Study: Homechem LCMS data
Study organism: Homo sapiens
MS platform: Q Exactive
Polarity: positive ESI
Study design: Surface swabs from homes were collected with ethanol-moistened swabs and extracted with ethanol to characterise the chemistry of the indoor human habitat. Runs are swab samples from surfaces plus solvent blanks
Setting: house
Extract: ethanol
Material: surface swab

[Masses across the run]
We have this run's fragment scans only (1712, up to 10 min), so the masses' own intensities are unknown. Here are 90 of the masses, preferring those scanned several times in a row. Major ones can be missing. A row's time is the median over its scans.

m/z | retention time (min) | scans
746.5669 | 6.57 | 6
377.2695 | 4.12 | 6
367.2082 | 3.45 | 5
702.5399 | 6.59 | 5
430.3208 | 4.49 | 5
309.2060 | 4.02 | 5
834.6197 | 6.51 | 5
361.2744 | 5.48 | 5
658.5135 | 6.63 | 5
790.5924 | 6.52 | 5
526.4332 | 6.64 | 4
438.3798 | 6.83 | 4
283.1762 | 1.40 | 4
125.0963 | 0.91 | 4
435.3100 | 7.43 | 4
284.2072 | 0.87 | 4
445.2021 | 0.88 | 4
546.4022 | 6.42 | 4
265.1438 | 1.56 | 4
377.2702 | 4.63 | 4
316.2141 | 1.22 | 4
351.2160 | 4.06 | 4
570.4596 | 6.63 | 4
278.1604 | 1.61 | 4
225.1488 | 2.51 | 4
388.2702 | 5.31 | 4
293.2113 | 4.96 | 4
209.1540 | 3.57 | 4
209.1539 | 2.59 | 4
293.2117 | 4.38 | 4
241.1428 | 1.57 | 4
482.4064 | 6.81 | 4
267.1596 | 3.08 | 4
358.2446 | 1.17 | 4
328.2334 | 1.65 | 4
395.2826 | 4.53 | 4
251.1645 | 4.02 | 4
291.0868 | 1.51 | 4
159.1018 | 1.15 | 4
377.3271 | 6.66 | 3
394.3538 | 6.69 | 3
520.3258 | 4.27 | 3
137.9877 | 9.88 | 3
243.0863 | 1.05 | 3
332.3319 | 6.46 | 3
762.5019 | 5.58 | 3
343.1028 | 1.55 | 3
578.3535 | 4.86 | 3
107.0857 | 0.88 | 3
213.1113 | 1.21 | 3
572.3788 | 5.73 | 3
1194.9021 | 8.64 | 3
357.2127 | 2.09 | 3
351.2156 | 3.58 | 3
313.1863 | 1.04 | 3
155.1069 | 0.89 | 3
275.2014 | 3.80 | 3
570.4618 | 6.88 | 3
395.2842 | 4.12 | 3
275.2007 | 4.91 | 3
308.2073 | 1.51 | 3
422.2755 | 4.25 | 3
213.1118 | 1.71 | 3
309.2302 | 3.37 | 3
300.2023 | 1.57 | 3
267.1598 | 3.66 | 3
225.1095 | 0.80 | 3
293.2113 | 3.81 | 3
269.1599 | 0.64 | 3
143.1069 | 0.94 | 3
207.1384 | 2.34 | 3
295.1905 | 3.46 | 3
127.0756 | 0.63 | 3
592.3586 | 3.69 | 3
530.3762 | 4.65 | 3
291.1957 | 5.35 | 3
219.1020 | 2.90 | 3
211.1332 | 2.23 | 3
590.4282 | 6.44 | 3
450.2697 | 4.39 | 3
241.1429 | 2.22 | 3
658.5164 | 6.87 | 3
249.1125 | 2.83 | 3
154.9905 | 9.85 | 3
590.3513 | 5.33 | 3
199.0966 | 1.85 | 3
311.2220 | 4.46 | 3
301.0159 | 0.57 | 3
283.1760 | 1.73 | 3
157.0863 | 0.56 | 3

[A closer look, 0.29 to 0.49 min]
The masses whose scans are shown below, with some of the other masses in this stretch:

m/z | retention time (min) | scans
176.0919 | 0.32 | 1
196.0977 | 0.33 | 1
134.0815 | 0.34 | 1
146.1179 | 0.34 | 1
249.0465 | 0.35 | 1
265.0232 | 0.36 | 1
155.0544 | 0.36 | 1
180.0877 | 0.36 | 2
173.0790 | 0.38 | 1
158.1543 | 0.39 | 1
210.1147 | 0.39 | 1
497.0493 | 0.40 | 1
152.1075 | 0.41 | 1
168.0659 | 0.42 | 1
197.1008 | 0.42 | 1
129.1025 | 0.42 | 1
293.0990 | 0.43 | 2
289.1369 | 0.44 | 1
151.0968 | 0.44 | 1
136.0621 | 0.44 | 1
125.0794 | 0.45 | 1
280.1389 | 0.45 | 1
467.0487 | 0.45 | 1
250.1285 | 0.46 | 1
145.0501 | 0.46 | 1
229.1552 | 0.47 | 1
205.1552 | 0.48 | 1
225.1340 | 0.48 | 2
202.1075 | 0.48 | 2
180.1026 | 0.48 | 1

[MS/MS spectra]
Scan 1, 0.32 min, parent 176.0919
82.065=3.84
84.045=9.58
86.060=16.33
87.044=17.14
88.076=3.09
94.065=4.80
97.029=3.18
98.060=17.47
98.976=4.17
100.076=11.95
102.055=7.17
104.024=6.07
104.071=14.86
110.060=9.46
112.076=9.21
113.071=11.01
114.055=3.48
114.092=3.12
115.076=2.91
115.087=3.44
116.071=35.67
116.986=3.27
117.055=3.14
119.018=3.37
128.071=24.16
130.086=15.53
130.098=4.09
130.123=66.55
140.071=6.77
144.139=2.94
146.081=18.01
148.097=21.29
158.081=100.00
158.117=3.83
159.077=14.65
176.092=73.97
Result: Tentative composition C7H14NO4+. Confidence 0.88.
Assigned peaks:
- 176.092 C7H14NO4+ precursor
- 158.081 C7H12NO3+ (loss of H2O)
- 148.097 C6H14NO3+ (loss of CO)
- 146.081 C6H12NO3+ (loss of CH2O)
- 140.071 C7H10NO2+ (loss of 2 H2O)
- 130.086 C6H12NO2+ (loss of CH2O2)
- 128.071 C6H10NO2+ (loss of CH4O2)
- 116.071 C5H10NO2+ (loss of C2H4O2)
- 112.076 C6H10NO+ (loss of CH2O2 + H2O)
- 110.060 C6H8NO+
- 104.071 C4H10NO2+ (loss of C3H4O2)
- 102.055 C4H8NO2+ (loss of C3H6O2)
- 100.076 C5H10NO+ (loss of C2H4O3)
- 98.060 C5H8NO+ (loss of C2H6O3)
- 94.065 C6H8N+
- 87.044 C4H7O2+ (loss of C3H7NO2)
- 86.060 C4H8NO+ (loss of C3H6O3)
- 84.045 C4H6NO+ (loss of C3H8O3)

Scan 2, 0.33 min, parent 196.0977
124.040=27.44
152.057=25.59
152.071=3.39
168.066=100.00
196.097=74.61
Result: C10H14NO3+; most likely C10H14NO3 as [M]+. No structure assigned. Confidence 0.84.
Chance of each structure for C10H14NO3 [M]+:
- CCOC(=O)c1ccc[n+](CCO)c1 (in silico) 17%
- CCOC(=O)c1cc[n+](CCO)cc1 (in silico) 4%
- other 79%
Assigned peaks:
- 196.097 C10H14NO3+ precursor
- 168.066 C8H10NO3+ (loss of C2H4)
- 124.040 C6H6NO2+ (loss of C4H8O)

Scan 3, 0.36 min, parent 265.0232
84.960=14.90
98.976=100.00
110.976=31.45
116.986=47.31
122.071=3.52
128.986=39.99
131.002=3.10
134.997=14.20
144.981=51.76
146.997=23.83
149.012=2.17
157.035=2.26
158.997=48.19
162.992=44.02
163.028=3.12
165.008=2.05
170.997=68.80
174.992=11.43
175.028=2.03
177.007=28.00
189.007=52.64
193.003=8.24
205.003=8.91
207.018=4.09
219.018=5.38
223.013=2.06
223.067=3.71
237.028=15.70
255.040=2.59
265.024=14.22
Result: Likely calcium adduct ion: CaC7H13O8+. Confidence 0.97.

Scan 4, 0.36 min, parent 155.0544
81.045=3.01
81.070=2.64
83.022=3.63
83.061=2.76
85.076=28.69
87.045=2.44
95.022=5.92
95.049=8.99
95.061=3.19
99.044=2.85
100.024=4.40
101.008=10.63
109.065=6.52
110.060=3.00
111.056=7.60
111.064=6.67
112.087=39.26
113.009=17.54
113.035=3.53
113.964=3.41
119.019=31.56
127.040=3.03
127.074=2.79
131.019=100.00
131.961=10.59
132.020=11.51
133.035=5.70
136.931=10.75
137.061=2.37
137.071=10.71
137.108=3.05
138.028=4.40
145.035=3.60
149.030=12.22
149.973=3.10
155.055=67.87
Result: Tentative composition C3H8N4NaO2+.

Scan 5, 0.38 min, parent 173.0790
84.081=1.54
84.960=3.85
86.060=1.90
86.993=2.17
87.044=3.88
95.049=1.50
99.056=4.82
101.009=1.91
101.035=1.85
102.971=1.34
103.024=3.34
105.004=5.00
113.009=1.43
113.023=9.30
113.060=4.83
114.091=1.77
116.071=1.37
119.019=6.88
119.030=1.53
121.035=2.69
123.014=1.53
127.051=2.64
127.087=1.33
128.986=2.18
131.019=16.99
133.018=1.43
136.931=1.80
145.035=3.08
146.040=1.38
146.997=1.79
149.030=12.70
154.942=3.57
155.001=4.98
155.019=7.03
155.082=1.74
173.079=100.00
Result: Tentative composition C6H14NaO4+. Another ion of the same compound would help confirm this.

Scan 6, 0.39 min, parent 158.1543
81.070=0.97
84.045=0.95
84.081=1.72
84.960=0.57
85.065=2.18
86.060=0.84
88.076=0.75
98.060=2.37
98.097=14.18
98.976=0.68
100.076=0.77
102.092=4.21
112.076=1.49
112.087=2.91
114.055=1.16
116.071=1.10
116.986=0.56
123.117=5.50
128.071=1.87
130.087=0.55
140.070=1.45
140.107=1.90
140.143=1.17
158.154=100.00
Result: C9H20NO+; most likely C9H19NO as [M+H]+. No structure assigned. Confidence 0.96.
Assigned peaks:
- 158.154 C9H20NO+ precursor
- 140.143 C9H18N+ (loss of H2O)
- 123.117 C9H15+ (loss of H2O + NH3)
- 102.092 C5H12NO+ (loss of C4H8)
- 100.076 C5H10NO+ (loss of C4H10)
- 98.097 C6H12N+ (loss of C3H8O)
- 88.076 C4H10NO+ (loss of C5H10)
- 86.060 C4H8NO+ (loss of C5H12)
- 85.065 C5H9O+ (loss of C4H11N)
- 84.081 C5H10N+ (loss of C4H10O)
- 81.070 C6H9+

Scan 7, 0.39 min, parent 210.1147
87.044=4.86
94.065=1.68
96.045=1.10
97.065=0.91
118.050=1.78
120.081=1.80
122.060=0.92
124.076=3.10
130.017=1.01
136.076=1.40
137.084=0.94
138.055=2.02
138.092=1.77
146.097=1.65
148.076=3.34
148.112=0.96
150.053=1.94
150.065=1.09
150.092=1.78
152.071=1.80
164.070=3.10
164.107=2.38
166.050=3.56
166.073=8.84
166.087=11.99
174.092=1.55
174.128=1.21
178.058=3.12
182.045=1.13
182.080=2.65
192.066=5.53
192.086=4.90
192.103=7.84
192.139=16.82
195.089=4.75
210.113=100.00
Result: Ion formula C11H16NO3+; adduct and structure open. Confidence 0.92.
Assigned peaks:
- 210.113 C11H16NO3+ precursor
- 195.089 C10H13NO3+•
- 192.103 C11H14NO2+ (loss of H2O)
- 174.092 C11H12NO+ (loss of 2 H2O)
- 166.087 C9H12NO2+ (loss of C2H4O)
- 166.050 C8H8NO3+ (loss of C3H8)
- 164.107 C10H14NO+ (loss of CH2O2)
- 164.070 C9H10NO2+ (loss of C2H6O)
- 152.071 C8H10NO2+ (loss of C3H6O)
- 150.092 C9H12NO+ (loss of C2H4O2)
- 148.112 C10H14N+ (loss of CH2O3)
- 148.076 C9H10NO+ (loss of C2H6O2)
- 146.097 C10H12N+ (loss of CH2O2 + H2O)
- 138.092 C8H12NO+ (loss of C3H4O2)
- 138.055 C7H8NO2+ (loss of C4H8O)
- 136.076 C8H10NO+ (loss of C3H6O2)
- 124.076 C7H10NO+ (loss of C4H6O2)
- 122.060 C7H8NO+ (loss of C4H8O2)
- 120.081 C8H10N+ (loss of C3H6O3)
- 118.050 C4H8NO3+ (loss of C7H8)
- 97.065 C6H9O+
- 96.045 C5H6NO+
- 94.065 C6H8N+
- 87.044 C4H7O2+

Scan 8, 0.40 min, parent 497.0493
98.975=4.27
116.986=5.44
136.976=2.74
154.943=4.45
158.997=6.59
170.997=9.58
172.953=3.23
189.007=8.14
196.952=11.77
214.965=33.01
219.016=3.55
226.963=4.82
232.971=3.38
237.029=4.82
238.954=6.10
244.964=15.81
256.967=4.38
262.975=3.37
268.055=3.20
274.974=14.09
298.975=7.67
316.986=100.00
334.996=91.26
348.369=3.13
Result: Precursor loses C6H10O5 to 334.996, C6H12O6 to 316.986.

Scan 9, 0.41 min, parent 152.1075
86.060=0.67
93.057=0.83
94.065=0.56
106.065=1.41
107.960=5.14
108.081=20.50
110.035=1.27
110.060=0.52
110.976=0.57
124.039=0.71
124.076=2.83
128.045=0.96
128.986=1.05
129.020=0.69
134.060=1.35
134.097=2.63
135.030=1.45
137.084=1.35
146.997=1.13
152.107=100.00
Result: C9H14NO+; most likely C9H13NO as [M+H]+. No structure assigned. Confidence 0.86.
Assigned peaks:
- 152.107 C9H14NO+ precursor
- 134.097 C9H12N+ (loss of H2O)
- 124.076 C7H10NO+ (loss of C2H4)
- 108.081 C7H10N+ (loss of C2H4O)
- 106.065 C7H8N+ (loss of C2H6O)

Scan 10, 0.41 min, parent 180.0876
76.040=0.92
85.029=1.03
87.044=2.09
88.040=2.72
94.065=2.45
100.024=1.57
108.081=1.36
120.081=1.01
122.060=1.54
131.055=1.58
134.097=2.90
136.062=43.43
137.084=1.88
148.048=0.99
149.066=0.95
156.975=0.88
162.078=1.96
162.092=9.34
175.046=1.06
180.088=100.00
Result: Tentative composition C7H10N5O+. Confidence 0.61.
Chance of each structure for C7H9N5O [M+H]+:
- 2-(6-aminopurin-9-yl)ethanol, Nc1ncnc2c1ncn2CCO 29%
- 2-(6-imino-7H-purin-1-yl)ethanol, N=c1c2[nH]cnc2ncn1CCO 11%
- other 60%
Assigned peaks:
- 180.088 C7H10N5O+ precursor
- 162.078 C7H8N5+ (loss of H2O)
- 136.062 C5H6N5+ (loss of C2H4O)

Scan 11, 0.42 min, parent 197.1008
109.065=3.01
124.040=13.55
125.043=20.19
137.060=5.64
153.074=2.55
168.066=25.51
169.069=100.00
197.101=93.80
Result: Ion formula C10H14NO3+; adduct and structure open. The selected precursor is its M+1 isotope peak.

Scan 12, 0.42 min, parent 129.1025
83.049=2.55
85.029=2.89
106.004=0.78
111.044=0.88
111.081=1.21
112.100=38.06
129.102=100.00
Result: Tentative composition C6H13N2O+. Confidence 0.57.
Assigned peaks:
- 129.102 C6H13N2O+ precursor
- 83.049 C5H7O+ (loss of CH6N2)

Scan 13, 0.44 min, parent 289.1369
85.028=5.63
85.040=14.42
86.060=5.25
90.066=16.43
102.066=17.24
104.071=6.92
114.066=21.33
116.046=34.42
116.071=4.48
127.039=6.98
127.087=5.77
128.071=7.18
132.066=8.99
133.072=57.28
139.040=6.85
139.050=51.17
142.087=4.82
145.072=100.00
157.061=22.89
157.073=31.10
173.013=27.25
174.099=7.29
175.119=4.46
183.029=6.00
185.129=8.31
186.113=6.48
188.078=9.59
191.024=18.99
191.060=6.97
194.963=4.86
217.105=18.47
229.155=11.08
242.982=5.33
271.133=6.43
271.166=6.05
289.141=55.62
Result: Possibly a dimer of the ion at 145.072. Low-mass fragments fit 132.066 C5H10NO3+, 127.087 C6H11N2O+, 114.066 C4H8N3O+, 104.071 C4H10NO2+, 102.066 C3H8N3O+, 86.060 C4H8NO+, 85.040 C3H5N2O+, 85.028 C4H5O2+.

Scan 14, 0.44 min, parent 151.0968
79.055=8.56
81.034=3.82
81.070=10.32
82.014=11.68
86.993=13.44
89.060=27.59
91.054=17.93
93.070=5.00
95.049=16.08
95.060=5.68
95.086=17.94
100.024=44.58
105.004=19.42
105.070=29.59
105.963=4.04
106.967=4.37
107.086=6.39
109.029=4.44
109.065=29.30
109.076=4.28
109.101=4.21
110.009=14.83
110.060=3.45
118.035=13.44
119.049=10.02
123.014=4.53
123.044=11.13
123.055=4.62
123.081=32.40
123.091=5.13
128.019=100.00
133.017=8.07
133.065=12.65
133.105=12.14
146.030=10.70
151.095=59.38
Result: Tentative composition C6H15O4+. Much of the strong signal is not assigned to this ion.

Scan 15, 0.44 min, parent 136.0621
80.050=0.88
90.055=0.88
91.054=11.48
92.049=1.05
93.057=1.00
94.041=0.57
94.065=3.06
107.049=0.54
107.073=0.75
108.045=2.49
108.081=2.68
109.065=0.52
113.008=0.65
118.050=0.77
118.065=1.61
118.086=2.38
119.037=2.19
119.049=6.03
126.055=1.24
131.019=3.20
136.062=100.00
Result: Ion formula C5H6N5+; adduct and structure open.

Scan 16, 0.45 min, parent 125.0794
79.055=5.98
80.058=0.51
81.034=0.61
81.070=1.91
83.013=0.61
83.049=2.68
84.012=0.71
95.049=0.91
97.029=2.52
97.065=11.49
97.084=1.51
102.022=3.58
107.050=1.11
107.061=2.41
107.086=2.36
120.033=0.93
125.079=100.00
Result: Precursor loses CO to 97.084.

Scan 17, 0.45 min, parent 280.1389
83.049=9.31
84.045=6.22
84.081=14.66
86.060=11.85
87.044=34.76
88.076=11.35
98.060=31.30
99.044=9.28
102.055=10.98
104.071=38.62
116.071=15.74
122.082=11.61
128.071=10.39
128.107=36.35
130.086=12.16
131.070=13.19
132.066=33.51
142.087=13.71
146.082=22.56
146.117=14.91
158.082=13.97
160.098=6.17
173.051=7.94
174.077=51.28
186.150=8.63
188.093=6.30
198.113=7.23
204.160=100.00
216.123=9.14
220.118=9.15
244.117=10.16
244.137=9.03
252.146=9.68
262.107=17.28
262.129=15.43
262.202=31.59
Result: C11H22NO7+; most likely C11H21NO7 as [M+H]+. No structure assigned. A better scan would help confirm this. Confidence 0.75.
Chance of each structure for C11H21NO7 [M+H]+:
- N-(1-Deoxy-1-fructosyl)valine, CC(C)C(NCC1(O)OC(CO)C(O)C1O)C(=O)O 11%
- CC(C)C(NCC(=O)C(O)C(O)C(O)CO)C(=O)O 6%
- N-(1-deoxy-fructopyranos-1-yl)-valine betaine, CC(C)C(NCC1(O)OCC(O)C(O)C1O)C(=O)O 5%
- other 78%
Assigned peaks:
- 262.129 C11H20NO6+ (loss of H2O)
- 220.118 C9H18NO5+ (loss of C2H4O2)
- 216.123 C10H18NO4+ (loss of CH2O2 + H2O)
- 198.113 C10H16NO3+
- 188.093 C8H14NO4+ (loss of C3H8O3)
- 174.077 C7H12NO4+
- 160.098 C7H14NO3+
- 158.082 C7H12NO3+
- 146.117 C7H16NO2+
- 146.082 C6H12NO3+
- 142.087 C7H12NO2+
- 132.066 C5H10NO3+
- 131.070 C6H11O3+
- 130.086 C6H12NO2+
- 128.107 C7H14NO+
- 128.071 C6H10NO2+
- 122.082 C4H12NO3+
- 116.071 C5H10NO2+
- 104.071 C4H10NO2+
- 102.055 C4H8NO2+
- 99.044 C5H7O2+
- 98.060 C5H8NO+
- 88.076 C4H10NO+
- 87.044 C4H7O2+
- 86.060 C4H8NO+
- 84.081 C5H10N+
- 84.045 C4H6NO+
- 83.049 C5H7O+

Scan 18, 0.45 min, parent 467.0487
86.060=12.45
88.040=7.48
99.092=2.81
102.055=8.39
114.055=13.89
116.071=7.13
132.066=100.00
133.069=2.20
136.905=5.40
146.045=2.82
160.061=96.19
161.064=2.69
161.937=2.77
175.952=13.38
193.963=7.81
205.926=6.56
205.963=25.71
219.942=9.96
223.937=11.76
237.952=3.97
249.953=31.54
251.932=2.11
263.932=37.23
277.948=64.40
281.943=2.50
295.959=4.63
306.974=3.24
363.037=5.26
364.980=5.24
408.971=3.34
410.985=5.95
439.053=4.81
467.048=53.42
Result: Low-mass fragments fit 160.061 C6H10NO4+, 132.066 C5H10NO3+, 116.071 C5H10NO2+, 114.055 C5H8NO2+, 102.055 C4H8NO2+, 88.040 C3H6NO2+, 86.060 C4H8NO+.

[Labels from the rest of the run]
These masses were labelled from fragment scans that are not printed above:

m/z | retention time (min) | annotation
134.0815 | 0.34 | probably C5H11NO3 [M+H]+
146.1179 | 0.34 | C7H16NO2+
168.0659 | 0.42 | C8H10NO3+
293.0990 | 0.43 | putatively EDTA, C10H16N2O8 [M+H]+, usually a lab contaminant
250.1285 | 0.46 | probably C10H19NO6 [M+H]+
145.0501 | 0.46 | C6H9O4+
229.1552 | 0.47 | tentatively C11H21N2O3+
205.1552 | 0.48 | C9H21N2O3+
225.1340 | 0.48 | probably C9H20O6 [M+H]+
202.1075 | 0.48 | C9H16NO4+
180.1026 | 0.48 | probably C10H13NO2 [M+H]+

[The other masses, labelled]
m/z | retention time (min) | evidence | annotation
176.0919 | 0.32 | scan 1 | tentatively C7H14NO4+
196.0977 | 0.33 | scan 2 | probably C10H14NO3 [M]+
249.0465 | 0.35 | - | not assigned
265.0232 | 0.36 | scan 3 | probably a calcium adduct ion
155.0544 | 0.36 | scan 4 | tentatively C3H8N4NaO2+
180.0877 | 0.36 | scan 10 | tentatively C7H10N5O+
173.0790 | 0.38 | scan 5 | tentatively C6H14NaO4+
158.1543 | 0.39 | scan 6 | probably C9H19NO [M+H]+
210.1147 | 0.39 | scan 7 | C11H16NO3+
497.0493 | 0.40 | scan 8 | not assigned
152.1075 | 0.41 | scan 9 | probably C9H13NO [M+H]+
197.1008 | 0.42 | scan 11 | perhaps an isotope peak of C10H14NO3+
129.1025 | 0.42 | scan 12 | tentatively C6H13N2O+
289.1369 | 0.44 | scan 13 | not assigned
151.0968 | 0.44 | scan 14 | tentatively C6H15O4+ (the spectrum may be mixed)
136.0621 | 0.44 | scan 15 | probably C5H6N5+
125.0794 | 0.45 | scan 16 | not assigned
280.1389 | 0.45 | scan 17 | probably C11H21NO7 [M+H]+
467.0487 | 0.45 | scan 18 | not assigned